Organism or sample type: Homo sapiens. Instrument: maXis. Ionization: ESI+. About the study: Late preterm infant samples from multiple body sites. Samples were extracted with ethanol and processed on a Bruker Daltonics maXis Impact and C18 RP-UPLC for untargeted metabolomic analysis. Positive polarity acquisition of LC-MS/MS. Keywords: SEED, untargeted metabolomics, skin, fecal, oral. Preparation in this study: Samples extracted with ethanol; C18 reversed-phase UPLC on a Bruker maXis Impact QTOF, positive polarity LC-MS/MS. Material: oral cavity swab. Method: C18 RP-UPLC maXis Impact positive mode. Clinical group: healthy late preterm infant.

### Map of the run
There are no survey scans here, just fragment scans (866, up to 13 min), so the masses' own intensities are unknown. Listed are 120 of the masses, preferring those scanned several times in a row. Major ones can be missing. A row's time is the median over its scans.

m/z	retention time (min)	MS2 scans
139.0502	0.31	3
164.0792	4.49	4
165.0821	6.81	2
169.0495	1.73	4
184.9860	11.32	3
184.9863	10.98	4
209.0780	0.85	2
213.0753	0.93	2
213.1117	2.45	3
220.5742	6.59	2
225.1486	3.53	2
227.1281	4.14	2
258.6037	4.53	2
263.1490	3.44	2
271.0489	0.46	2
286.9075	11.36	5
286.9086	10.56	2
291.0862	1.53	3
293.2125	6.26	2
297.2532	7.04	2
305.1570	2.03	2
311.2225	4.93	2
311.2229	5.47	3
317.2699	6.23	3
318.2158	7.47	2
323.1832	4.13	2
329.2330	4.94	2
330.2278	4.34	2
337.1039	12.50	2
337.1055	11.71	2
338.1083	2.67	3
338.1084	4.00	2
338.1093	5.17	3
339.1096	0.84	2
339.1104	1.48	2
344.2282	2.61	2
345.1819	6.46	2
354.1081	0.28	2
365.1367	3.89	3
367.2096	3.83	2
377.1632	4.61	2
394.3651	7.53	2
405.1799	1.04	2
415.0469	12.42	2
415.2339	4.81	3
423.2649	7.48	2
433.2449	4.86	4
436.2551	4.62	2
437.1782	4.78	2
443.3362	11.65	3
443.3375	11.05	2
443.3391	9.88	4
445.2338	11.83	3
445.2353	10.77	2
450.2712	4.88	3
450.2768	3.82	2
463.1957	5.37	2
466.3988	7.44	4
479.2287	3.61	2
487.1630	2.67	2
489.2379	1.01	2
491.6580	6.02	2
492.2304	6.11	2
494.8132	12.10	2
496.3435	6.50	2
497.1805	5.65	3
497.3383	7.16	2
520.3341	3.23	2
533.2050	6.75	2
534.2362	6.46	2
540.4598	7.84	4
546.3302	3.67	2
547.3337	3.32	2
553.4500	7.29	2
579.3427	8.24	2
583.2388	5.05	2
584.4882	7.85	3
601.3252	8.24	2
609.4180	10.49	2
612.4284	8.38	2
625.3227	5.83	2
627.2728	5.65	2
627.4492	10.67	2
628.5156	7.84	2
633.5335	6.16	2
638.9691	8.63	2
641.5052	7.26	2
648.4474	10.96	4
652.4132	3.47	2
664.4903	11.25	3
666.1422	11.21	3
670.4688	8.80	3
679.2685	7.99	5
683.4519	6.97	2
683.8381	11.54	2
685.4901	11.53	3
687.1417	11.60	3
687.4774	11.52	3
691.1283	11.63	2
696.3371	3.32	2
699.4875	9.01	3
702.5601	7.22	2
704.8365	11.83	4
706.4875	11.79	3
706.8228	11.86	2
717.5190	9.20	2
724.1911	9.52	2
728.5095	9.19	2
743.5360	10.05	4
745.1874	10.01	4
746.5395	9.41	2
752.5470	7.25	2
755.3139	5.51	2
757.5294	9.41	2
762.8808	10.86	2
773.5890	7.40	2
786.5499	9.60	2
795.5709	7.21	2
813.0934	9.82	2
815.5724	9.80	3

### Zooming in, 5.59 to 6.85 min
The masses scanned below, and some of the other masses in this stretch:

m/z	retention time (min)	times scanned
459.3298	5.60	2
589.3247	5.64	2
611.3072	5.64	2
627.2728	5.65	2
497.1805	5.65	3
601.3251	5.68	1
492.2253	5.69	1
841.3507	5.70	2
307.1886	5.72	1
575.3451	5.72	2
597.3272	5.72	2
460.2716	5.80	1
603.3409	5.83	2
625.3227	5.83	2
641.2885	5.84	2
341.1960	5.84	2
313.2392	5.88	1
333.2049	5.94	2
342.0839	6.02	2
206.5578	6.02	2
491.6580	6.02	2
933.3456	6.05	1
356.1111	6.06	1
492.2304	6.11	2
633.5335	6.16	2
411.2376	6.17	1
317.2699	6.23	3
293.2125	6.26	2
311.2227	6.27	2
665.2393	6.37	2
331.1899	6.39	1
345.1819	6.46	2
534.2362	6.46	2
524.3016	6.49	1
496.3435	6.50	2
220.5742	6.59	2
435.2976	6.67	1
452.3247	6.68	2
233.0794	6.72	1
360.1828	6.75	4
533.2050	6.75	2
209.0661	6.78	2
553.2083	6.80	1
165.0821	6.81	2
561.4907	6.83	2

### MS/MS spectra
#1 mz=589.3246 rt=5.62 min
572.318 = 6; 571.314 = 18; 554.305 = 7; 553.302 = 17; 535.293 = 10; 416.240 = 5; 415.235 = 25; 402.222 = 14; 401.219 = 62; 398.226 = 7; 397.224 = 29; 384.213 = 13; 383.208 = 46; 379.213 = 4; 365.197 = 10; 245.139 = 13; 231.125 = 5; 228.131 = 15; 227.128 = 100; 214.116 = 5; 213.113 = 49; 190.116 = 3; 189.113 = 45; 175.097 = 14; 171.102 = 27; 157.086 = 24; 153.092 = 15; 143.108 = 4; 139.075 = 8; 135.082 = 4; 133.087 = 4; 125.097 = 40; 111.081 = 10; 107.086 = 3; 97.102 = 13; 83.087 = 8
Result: Best ion formula, uncertain: C29H49O12+. This ion alone may not settle the call. Estimated probability 0.77.
Assigned peaks: 571.314 = C29H47O11+ (loss of H2O); 553.302 = C29H45O10+ (loss of 2 H2O); 535.293 = C29H43O9+ (loss of 3 H2O); 415.235 = C21H35O8+ (loss of C8H14O4); 401.219 = C20H33O8+ (loss of C9H16O4); 397.224 = C21H33O7+ (loss of C8H16O5); 383.208 = C20H31O7+; 379.213 = C21H31O6+; 365.197 = C20H29O6+; 245.139 = C12H21O5+; 231.125 = C11H19O5+; 227.128 = C12H19O4+; 213.113 = C11H17O4+; 189.113 = C9H17O4+; 175.097 = C8H15O4+; 171.102 = C9H15O3+; 157.086 = C8H13O3+; 153.092 = C9H13O2+; 139.075 = C8H11O2+; 135.082 = C9H11O+; 125.097 = C8H13O+; 111.081 = C7H11O+; 97.102 = C7H13+; 83.087 = C6H11+

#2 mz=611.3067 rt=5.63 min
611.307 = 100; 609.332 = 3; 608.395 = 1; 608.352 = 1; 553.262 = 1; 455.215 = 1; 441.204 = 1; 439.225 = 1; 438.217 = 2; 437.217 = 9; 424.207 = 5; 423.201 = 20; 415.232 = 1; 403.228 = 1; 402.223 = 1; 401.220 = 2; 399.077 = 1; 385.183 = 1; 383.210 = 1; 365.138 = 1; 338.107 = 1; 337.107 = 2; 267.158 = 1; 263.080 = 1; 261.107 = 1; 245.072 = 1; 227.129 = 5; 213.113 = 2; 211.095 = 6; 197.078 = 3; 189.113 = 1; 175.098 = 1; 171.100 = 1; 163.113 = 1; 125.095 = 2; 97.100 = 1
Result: Best ion formula, uncertain: C29H48NaO12+.
Assigned peaks: 611.307 = C29H48NaO12+ (precursor); 383.210 = C20H31O7+; 365.138 = C13H26NaO10+; 227.129 = C12H19O4+; 213.113 = C11H17O4+; 197.078 = C8H14NaO4+; 189.113 = C9H17O4+; 97.100 = C7H13+

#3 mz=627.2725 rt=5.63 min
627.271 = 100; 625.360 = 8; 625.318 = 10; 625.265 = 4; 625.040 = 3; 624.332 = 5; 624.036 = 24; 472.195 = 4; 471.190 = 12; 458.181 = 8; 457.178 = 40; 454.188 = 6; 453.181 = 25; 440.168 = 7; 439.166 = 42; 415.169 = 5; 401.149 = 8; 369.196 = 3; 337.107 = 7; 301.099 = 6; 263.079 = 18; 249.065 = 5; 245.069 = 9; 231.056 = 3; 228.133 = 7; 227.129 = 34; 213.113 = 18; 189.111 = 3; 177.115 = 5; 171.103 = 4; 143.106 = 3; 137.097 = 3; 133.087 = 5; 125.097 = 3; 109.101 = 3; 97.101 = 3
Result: Best ion formula, uncertain: C29H48KO12+. This ion alone may not settle the call.

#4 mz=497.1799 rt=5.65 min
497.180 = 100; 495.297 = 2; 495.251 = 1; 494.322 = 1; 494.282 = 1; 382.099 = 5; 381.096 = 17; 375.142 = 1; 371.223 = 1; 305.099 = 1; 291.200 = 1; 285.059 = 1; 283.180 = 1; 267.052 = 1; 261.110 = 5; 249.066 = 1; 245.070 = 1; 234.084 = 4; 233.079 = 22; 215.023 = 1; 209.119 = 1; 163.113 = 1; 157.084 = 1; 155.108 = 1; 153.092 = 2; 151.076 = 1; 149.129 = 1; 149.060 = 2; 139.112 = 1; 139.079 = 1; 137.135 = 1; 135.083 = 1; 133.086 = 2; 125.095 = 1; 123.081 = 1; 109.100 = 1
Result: Likely formula C25H30O9 ([M+Na]+, ion C25H30NaO9+). Estimated probability 0.88. Class: Benzene and substituted derivatives.
Assigned peaks: 497.180 = C25H30NaO9+ (precursor); 381.096 = C19H18NaO7+ (loss of C6H12O2); 157.084 = C6H14NaO3+; 155.108 = C9H15O2+; 153.092 = C9H13O2+; 149.060 = C9H9O2+; 133.086 = C6H13O3+; 123.081 = C8H11O+

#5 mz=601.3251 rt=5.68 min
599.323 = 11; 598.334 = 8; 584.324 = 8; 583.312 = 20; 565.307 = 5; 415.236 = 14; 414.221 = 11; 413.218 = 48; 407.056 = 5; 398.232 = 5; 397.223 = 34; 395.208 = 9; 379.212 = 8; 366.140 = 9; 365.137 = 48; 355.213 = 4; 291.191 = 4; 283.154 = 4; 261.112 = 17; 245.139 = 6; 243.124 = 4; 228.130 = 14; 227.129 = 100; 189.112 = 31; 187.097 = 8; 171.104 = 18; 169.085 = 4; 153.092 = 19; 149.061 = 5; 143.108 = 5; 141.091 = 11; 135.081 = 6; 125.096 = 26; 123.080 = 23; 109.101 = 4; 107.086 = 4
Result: Likely formula C30H48O12 ([M+H]+, ion C30H49O12+). A better scan would help confirm this. Estimated probability 0.85.
Assigned peaks: 583.312 = C30H47O11+ (loss of H2O); 565.307 = C30H45O10+ (loss of 2 H2O); 415.236 = C21H35O8+ (loss of C9H14O4); 413.218 = C21H33O8+ (loss of C9H16O4); 397.223 = C21H33O7+; 395.208 = C21H31O7+; 379.212 = C21H31O6+; 355.213 = C19H31O6+; 283.154 = C15H23O5+; 261.112 = C15H17O4+; 245.139 = C12H21O5+; 243.124 = C12H19O5+; 227.129 = C12H19O4+; 189.112 = C9H17O4+; 187.097 = C9H15O4+; 169.085 = C9H13O3+; 153.092 = C9H13O2+; 149.061 = C9H9O2+; 143.108 = C8H15O2+; 141.091 = C8H13O2+; 135.081 = C9H11O+; 125.096 = C8H13O+; 123.080 = C8H11O+; 109.101 = C8H13+; 107.086 = C8H11+

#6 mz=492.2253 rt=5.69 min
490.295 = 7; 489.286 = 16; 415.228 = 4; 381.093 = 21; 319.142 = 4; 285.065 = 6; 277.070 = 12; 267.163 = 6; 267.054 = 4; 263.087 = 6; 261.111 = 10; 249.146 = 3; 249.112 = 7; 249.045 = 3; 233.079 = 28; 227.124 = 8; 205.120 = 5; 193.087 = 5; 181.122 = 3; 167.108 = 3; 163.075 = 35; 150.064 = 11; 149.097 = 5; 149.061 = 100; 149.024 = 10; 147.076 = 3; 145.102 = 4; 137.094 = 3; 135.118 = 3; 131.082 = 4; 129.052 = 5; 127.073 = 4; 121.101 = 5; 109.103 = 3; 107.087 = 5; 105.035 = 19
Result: Appears at about the same time as scan 4, and the two masses fit one molecule, C25H30O9, as [M+Na]+ there and [M+NH4]+ here. The ion is then C25H34NO9+.
Assigned peaks: 277.070 = C14H13O6+; 263.087 = C21H11+; 261.111 = C15H17O4+; 249.112 = C14H17O4+; 233.079 = C13H13O4+; 193.087 = C11H13O3+; 163.075 = C10H11O2+; 149.097 = C10H13O+; 149.061 = C9H9O2+; 149.024 = C8H5O3+; 145.102 = C11H13+; 121.101 = C9H13+; 107.087 = C8H11+; 105.035 = C7H5O+

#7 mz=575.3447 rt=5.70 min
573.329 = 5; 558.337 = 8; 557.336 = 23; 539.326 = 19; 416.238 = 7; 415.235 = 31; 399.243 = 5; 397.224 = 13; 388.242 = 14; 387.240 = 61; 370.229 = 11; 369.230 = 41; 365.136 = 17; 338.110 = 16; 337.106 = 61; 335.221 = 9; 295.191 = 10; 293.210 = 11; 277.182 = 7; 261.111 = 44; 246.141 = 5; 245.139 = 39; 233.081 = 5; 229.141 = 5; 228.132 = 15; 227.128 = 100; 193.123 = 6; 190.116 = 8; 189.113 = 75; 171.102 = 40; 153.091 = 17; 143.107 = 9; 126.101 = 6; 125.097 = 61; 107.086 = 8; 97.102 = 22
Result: Best ion formula, uncertain: C29H51O11+.
Assigned peaks: 557.336 = C29H49O10+ (loss of H2O); 539.326 = C29H47O9+ (loss of 2 H2O); 415.235 = C21H35O8+ (loss of C8H16O3); 397.224 = C21H33O7+ (loss of C8H18O4); 387.240 = C20H35O7+ (loss of C9H16O4); 369.230 = C20H33O6+; 335.221 = C20H31O4+; 295.191 = C17H27O4+; 293.210 = C18H29O3+; 277.182 = C17H25O3+; 261.111 = C15H17O4+; 245.139 = C12H21O5+; 233.081 = C13H13O4+; 229.141 = C12H21O4+; 227.128 = C12H19O4+; 193.123 = C12H17O2+; 189.113 = C9H17O4+; 171.102 = C9H15O3+; 153.091 = C9H13O2+; 143.107 = C8H15O2+; 125.097 = C8H13O+; 107.086 = C8H11+; 97.102 = C7H13+

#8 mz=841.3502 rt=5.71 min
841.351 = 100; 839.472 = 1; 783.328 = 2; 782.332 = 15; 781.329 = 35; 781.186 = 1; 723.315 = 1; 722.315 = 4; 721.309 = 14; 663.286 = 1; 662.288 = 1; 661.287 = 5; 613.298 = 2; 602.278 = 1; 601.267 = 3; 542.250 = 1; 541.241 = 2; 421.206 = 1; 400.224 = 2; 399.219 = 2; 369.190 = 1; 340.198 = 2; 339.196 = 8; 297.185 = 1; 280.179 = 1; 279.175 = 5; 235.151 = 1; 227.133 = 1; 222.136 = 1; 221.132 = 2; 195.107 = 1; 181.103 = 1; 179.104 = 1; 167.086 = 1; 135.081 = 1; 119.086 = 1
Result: Neutral losses: C2H4O2 to 781.329, C6H12O6 to 661.287.

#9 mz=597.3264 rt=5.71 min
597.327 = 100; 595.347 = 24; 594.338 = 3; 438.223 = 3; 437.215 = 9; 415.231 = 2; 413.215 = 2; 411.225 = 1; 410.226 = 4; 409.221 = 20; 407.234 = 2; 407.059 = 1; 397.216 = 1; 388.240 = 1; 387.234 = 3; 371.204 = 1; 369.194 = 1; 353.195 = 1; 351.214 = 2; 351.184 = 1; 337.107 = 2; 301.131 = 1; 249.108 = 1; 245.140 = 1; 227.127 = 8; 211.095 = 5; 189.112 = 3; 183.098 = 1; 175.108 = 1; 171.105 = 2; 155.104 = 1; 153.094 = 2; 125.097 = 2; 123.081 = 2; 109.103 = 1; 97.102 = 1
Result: The ion is C29H50NaO11+. Estimated probability 0.98. Class: Glycerolipids.
Assigned peaks: 597.327 = C29H50NaO11+ (precursor); 437.215 = C21H34NaO8+ (loss of C8H16O3); 369.194 = C19H29O7+; 337.107 = C11H22NaO10+; 301.131 = C14H21O7+; 249.108 = C12H18NaO4+; 245.140 = C12H21O5+; 189.112 = C9H17O4+; 183.098 = C8H16NaO3+; 175.108 = C10H16NaO+; 155.104 = C7H16NaO2+; 125.097 = C8H13O+; 123.081 = C8H11O+; 97.102 = C7H13+

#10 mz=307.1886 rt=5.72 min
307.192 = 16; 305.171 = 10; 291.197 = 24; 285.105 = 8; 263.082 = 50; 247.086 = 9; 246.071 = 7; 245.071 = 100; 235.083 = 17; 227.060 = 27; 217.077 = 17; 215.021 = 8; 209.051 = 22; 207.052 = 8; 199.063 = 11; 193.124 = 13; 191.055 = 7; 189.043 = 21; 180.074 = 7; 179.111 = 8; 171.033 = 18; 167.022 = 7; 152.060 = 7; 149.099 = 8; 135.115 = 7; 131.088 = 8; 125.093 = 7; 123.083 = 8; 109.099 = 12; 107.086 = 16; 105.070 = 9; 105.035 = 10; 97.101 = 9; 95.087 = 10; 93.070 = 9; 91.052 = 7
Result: Small ions: 107.086 C8H11+, 97.101 C7H13+, 95.087 C7H11+.

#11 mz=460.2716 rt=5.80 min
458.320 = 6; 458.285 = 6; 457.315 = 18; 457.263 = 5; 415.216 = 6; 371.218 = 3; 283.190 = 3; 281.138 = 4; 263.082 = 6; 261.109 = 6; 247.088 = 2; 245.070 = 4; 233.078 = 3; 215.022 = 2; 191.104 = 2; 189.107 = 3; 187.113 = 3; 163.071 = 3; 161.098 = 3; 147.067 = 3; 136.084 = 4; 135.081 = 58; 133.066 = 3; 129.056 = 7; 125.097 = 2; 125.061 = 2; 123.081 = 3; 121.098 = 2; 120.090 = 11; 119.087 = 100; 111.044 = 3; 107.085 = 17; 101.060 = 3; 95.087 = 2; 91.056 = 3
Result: Best ion formula, uncertain: C26H38NO6+. A better scan would help confirm this. Estimated probability 0.84.
Assigned peaks: 415.216 = C24H31O6+ (loss of C2H7N); 281.138 = C15H21O5+ (loss of C11H17NO); 261.109 = C15H17O4+ (loss of C11H21NO2); 135.081 = C9H11O+; 129.056 = C6H9O3+; 119.087 = C9H11+; 107.085 = C8H11+

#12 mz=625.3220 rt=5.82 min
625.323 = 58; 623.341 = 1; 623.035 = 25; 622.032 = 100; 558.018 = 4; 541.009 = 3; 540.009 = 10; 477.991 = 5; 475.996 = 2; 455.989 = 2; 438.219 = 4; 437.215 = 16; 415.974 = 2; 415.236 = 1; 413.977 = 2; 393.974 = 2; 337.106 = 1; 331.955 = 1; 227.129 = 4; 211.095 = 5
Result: Best ion formula, uncertain: C30H50NaO12+. A better scan would help confirm this. Much of the strong signal is not assigned to this ion.

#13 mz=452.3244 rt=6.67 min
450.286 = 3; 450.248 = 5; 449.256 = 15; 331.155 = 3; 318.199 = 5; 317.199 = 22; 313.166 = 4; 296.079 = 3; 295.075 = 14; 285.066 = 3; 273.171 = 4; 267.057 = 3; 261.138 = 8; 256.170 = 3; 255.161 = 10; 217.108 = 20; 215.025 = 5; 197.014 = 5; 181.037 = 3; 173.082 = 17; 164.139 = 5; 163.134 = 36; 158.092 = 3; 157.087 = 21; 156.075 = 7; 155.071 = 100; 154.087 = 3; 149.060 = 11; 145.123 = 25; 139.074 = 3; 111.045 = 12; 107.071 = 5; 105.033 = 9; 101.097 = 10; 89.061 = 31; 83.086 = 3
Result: [M+NH4]+ of C22H42O8; best candidate, uncertain: Bis[2-(2-butoxyethoxy)ethyl] hexandioate, CCCCOCCOCCOC(=O)CCCCC(=O)OCCOCCOCCCC. Estimated probability 0.66.
Candidates for C22H42O8 [M+NH4]+, with the chance of each: 66% Bis[2-(2-butoxyethoxy)ethyl] hexandioate, CCCCOCCOCCOC(=O)CCCCC(=O)OCCOCCOCCCC; 5% bis[2-[2-(2-methylpropoxy)ethoxy]ethyl] hexanedioate, CC(C)COCCOCCOC(=O)CCCCC(=O)OCCOCCOCC(C)C; 29% none of these
Assigned peaks: 217.108 = C10H17O5+; 173.082 = C8H13O4+; 163.134 = C8H19O3+; 157.087 = C8H13O3+; 155.071 = C8H11O3+; 149.060 = C9H9O2+; 145.123 = C8H17O2+; 111.045 = C6H7O2+; 107.071 = C4H11O3+; 105.033 = C7H5O+; 101.097 = C6H13O+; 89.061 = C4H9O2+

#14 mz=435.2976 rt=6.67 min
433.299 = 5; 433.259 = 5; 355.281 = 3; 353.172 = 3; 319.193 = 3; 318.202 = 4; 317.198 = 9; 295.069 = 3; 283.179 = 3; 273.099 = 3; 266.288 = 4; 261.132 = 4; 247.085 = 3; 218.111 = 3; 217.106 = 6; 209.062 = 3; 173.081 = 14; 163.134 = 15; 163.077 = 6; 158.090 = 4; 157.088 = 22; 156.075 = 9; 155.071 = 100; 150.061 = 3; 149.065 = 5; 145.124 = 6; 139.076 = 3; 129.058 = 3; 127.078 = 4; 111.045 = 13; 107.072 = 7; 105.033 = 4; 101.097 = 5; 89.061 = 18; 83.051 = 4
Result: Comes out with scan 13, and together they fit one molecule, C22H42O8, as [M+NH4]+ there and [M+H]+ here. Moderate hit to Bis[2-(2-butoxyethoxy)ethyl] hexandioate, CCCCOCCOCCOC(=O)CCCCC(=O)OCCOCCOCCCC; C22H42O8 as [M+H]+. The formula is firmer than the structure.
Assigned peaks: 317.198 = C16H29O6+ (loss of C6H14O2); 261.132 = C12H21O6+ (loss of C10H22O2); 217.106 = C10H17O5+; 173.081 = C8H13O4+; 163.134 = C8H19O3+; 157.088 = C8H13O3+; 155.071 = C8H11O3+; 145.124 = C8H17O2+; 139.076 = C8H11O2+; 111.045 = C6H7O2+; 107.072 = C4H11O3+; 101.097 = C6H13O+; 89.061 = C4H9O2+; 83.051 = C5H7O+

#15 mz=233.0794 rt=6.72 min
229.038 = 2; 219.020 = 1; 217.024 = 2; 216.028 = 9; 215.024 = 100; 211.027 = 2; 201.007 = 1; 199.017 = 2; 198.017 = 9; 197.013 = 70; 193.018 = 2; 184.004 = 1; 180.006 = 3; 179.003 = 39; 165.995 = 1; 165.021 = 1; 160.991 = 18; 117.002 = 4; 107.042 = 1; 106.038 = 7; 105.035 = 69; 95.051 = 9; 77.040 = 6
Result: The ion is C11H14NaO4+. This ion alone may not settle the call. Much of the strong signal is not assigned to this ion.

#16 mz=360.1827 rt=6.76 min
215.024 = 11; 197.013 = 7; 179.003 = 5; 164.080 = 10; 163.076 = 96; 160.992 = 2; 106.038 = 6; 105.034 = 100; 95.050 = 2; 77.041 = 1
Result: [M+NH4]+ of C20H22O5; best candidate, uncertain: Di(propylene glycol) dibenzoate, CC(COCC(C)OC(=O)c1ccccc1)OC(=O)c1ccccc1. Estimated probability 0.62. Class: Benzene and substituted derivatives.
Candidates for C20H22O5 [M+NH4]+, with the chance of each: 62% Di(propylene glycol) dibenzoate, CC(COCC(C)OC(=O)c1ccccc1)OC(=O)c1ccccc1; 14% 2-(2-benzoyloxypropoxy)propyl benzoate, CC(COC(=O)c1ccccc1)OCC(C)OC(=O)c1ccccc1; 6% 2-(1-benzoyloxypropan-2-yloxy)propyl benzoate, CC(COC(=O)c1ccccc1)OC(C)COC(=O)c1ccccc1; 4% 3-(3-benzoyloxypropoxy)propyl benzoate, O=C(OCCCOCCCOC(=O)c1ccccc1)c1ccccc1; 14% none of these
Assigned peaks: 163.076 = C10H11O2+ (loss of C10H15NO3); 105.034 = C7H5O+

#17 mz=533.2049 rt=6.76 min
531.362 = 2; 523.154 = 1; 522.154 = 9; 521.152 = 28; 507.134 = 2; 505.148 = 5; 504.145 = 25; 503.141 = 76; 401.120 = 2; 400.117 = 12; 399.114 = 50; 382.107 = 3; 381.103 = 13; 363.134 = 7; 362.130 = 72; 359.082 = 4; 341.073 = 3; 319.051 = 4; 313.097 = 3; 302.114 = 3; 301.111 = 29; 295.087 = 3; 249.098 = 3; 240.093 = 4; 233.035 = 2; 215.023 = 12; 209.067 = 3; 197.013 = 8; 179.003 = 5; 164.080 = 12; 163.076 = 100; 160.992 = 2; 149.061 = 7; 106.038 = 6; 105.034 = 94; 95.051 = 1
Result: Best ion formula, uncertain: C26H26FN8O4+. The call may need more than this one scan. Estimated probability 0.54.
Candidates for C26H25FN8O4 [M+H]+, with the chance of each: 36% C#CCN(Cc1cc2c(=O)[nH]c(C)nc2cc1C)c1ccc(C(=O)NC(CCc2nn[nH]n2)C(=O)O)c(F)c1; 64% none of these

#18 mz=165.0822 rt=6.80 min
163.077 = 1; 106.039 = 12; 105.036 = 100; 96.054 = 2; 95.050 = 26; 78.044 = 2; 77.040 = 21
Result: Best ion formula, uncertain: C10H11O2+. What was isolated is the M+2 isotope of that ion.

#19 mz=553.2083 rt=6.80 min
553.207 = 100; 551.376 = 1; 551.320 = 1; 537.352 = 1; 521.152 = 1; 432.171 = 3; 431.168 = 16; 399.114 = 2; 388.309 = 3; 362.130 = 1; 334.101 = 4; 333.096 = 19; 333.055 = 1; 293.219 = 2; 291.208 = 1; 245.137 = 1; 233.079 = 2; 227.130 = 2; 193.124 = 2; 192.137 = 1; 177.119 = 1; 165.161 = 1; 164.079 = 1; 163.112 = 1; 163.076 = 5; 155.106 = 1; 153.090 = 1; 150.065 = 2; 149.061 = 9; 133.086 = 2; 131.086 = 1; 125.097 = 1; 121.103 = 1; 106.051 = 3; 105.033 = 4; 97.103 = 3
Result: Likely formula C28H34O10 ([M+Na]+, ion C28H34NaO10+). Estimated probability 0.71.
Candidates for C28H34O10 [M+Na]+, with the chance of each: 7% bis[2-(2-benzoyloxyethoxy)ethyl] hexanedioate, O=C(CCCCC(=O)OCCOCCOC(=O)c1ccccc1)OCCOCCOC(=O)c1ccccc1; 4% O=C(CCC(=O)OCCOCCOC(=O)c1ccccc1)OCCCOCCCOC(=O)c1ccccc1 (in silico); 89% none of these
Assigned peaks: 553.207 = C28H34NaO10+ (precursor); 333.055 = C14H14NaO8+; 227.130 = C12H19O4+; 193.124 = C12H17O2+; 163.112 = C11H15O+; 163.076 = C10H11O2+; 149.061 = C9H9O2+; 133.086 = C6H13O3+; 131.086 = C10H11+; 125.097 = C8H13O+; 121.103 = C9H13+; 105.033 = C7H5O+

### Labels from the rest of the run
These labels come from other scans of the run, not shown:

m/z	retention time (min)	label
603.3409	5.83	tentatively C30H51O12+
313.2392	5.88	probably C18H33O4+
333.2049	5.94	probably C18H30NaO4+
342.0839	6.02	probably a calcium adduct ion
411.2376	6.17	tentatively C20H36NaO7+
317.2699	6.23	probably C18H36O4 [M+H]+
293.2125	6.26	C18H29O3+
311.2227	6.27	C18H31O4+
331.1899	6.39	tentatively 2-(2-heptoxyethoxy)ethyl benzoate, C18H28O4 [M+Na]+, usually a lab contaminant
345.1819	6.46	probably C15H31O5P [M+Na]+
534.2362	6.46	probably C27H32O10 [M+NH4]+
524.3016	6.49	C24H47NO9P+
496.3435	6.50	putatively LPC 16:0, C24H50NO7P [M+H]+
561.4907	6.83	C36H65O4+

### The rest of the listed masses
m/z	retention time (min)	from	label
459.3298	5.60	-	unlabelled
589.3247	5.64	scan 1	tentatively C29H49O12+
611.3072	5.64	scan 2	tentatively C29H48NaO12+
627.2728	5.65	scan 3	tentatively C29H48KO12+
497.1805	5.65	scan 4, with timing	probably [M+Na]+ of the molecule that gives 492.2253 (C25H30O9)
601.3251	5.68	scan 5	probably C30H48O12 [M+H]+
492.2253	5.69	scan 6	probably C25H30O9 [M+NH4]+
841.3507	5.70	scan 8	unlabelled
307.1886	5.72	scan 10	unlabelled
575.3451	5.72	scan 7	tentatively C29H51O11+
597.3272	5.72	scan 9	C29H50NaO11+
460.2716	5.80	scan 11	tentatively C26H38NO6+
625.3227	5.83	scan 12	tentatively C30H50NaO12+ (the spectrum may be mixed)
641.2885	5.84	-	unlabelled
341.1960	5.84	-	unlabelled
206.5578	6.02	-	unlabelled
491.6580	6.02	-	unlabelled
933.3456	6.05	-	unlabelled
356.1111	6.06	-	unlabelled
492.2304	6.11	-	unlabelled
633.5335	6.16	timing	probably [2M+H]+ of the molecule that gives 317.2699 (C18H36O4)
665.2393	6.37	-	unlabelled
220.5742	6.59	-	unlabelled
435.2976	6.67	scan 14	tentatively Bis[2-(2-butoxyethoxy)ethyl] hexandioate or an isomer, C22H42O8 [M+H]+, usually a lab contaminant
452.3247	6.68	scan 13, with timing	probably [M+NH4]+ of the molecule that gives 435.2976 (tentatively Bis[2-(2-butoxyethoxy)ethyl] hexandioate or an isomer), usually a lab contaminant
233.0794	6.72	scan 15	probably C11H14NaO4+ (the spectrum may be mixed)
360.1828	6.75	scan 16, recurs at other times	tentatively Di(propylene glycol) dibenzoate, C20H22O5 [M+NH4]+, usually a lab contaminant (perhaps background, or a peak's tail)
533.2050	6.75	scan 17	tentatively C26H26FN8O4+
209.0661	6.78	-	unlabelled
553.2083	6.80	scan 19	probably C28H34O10 [M+Na]+
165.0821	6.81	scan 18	perhaps an isotope peak of C10H11O2+

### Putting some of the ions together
- At 5.69 min, 2 masses probably come from one molecule, C25H30O9: 492.2253 [M+NH4]+ and 497.1805 [M+Na]+.
- At 6.23 min, 2 masses probably come from one molecule, C18H36O4: 317.2699 [M+H]+ and 633.5335 [2M+H]+.
- At 6.67 min, 2 masses probably come from one molecule, tentatively Bis[2-(2-butoxyethoxy)ethyl] hexandioate or an isomer (C22H42O8), usually a lab contaminant: 435.2976 [M+H]+ and 452.3247 [M+NH4]+.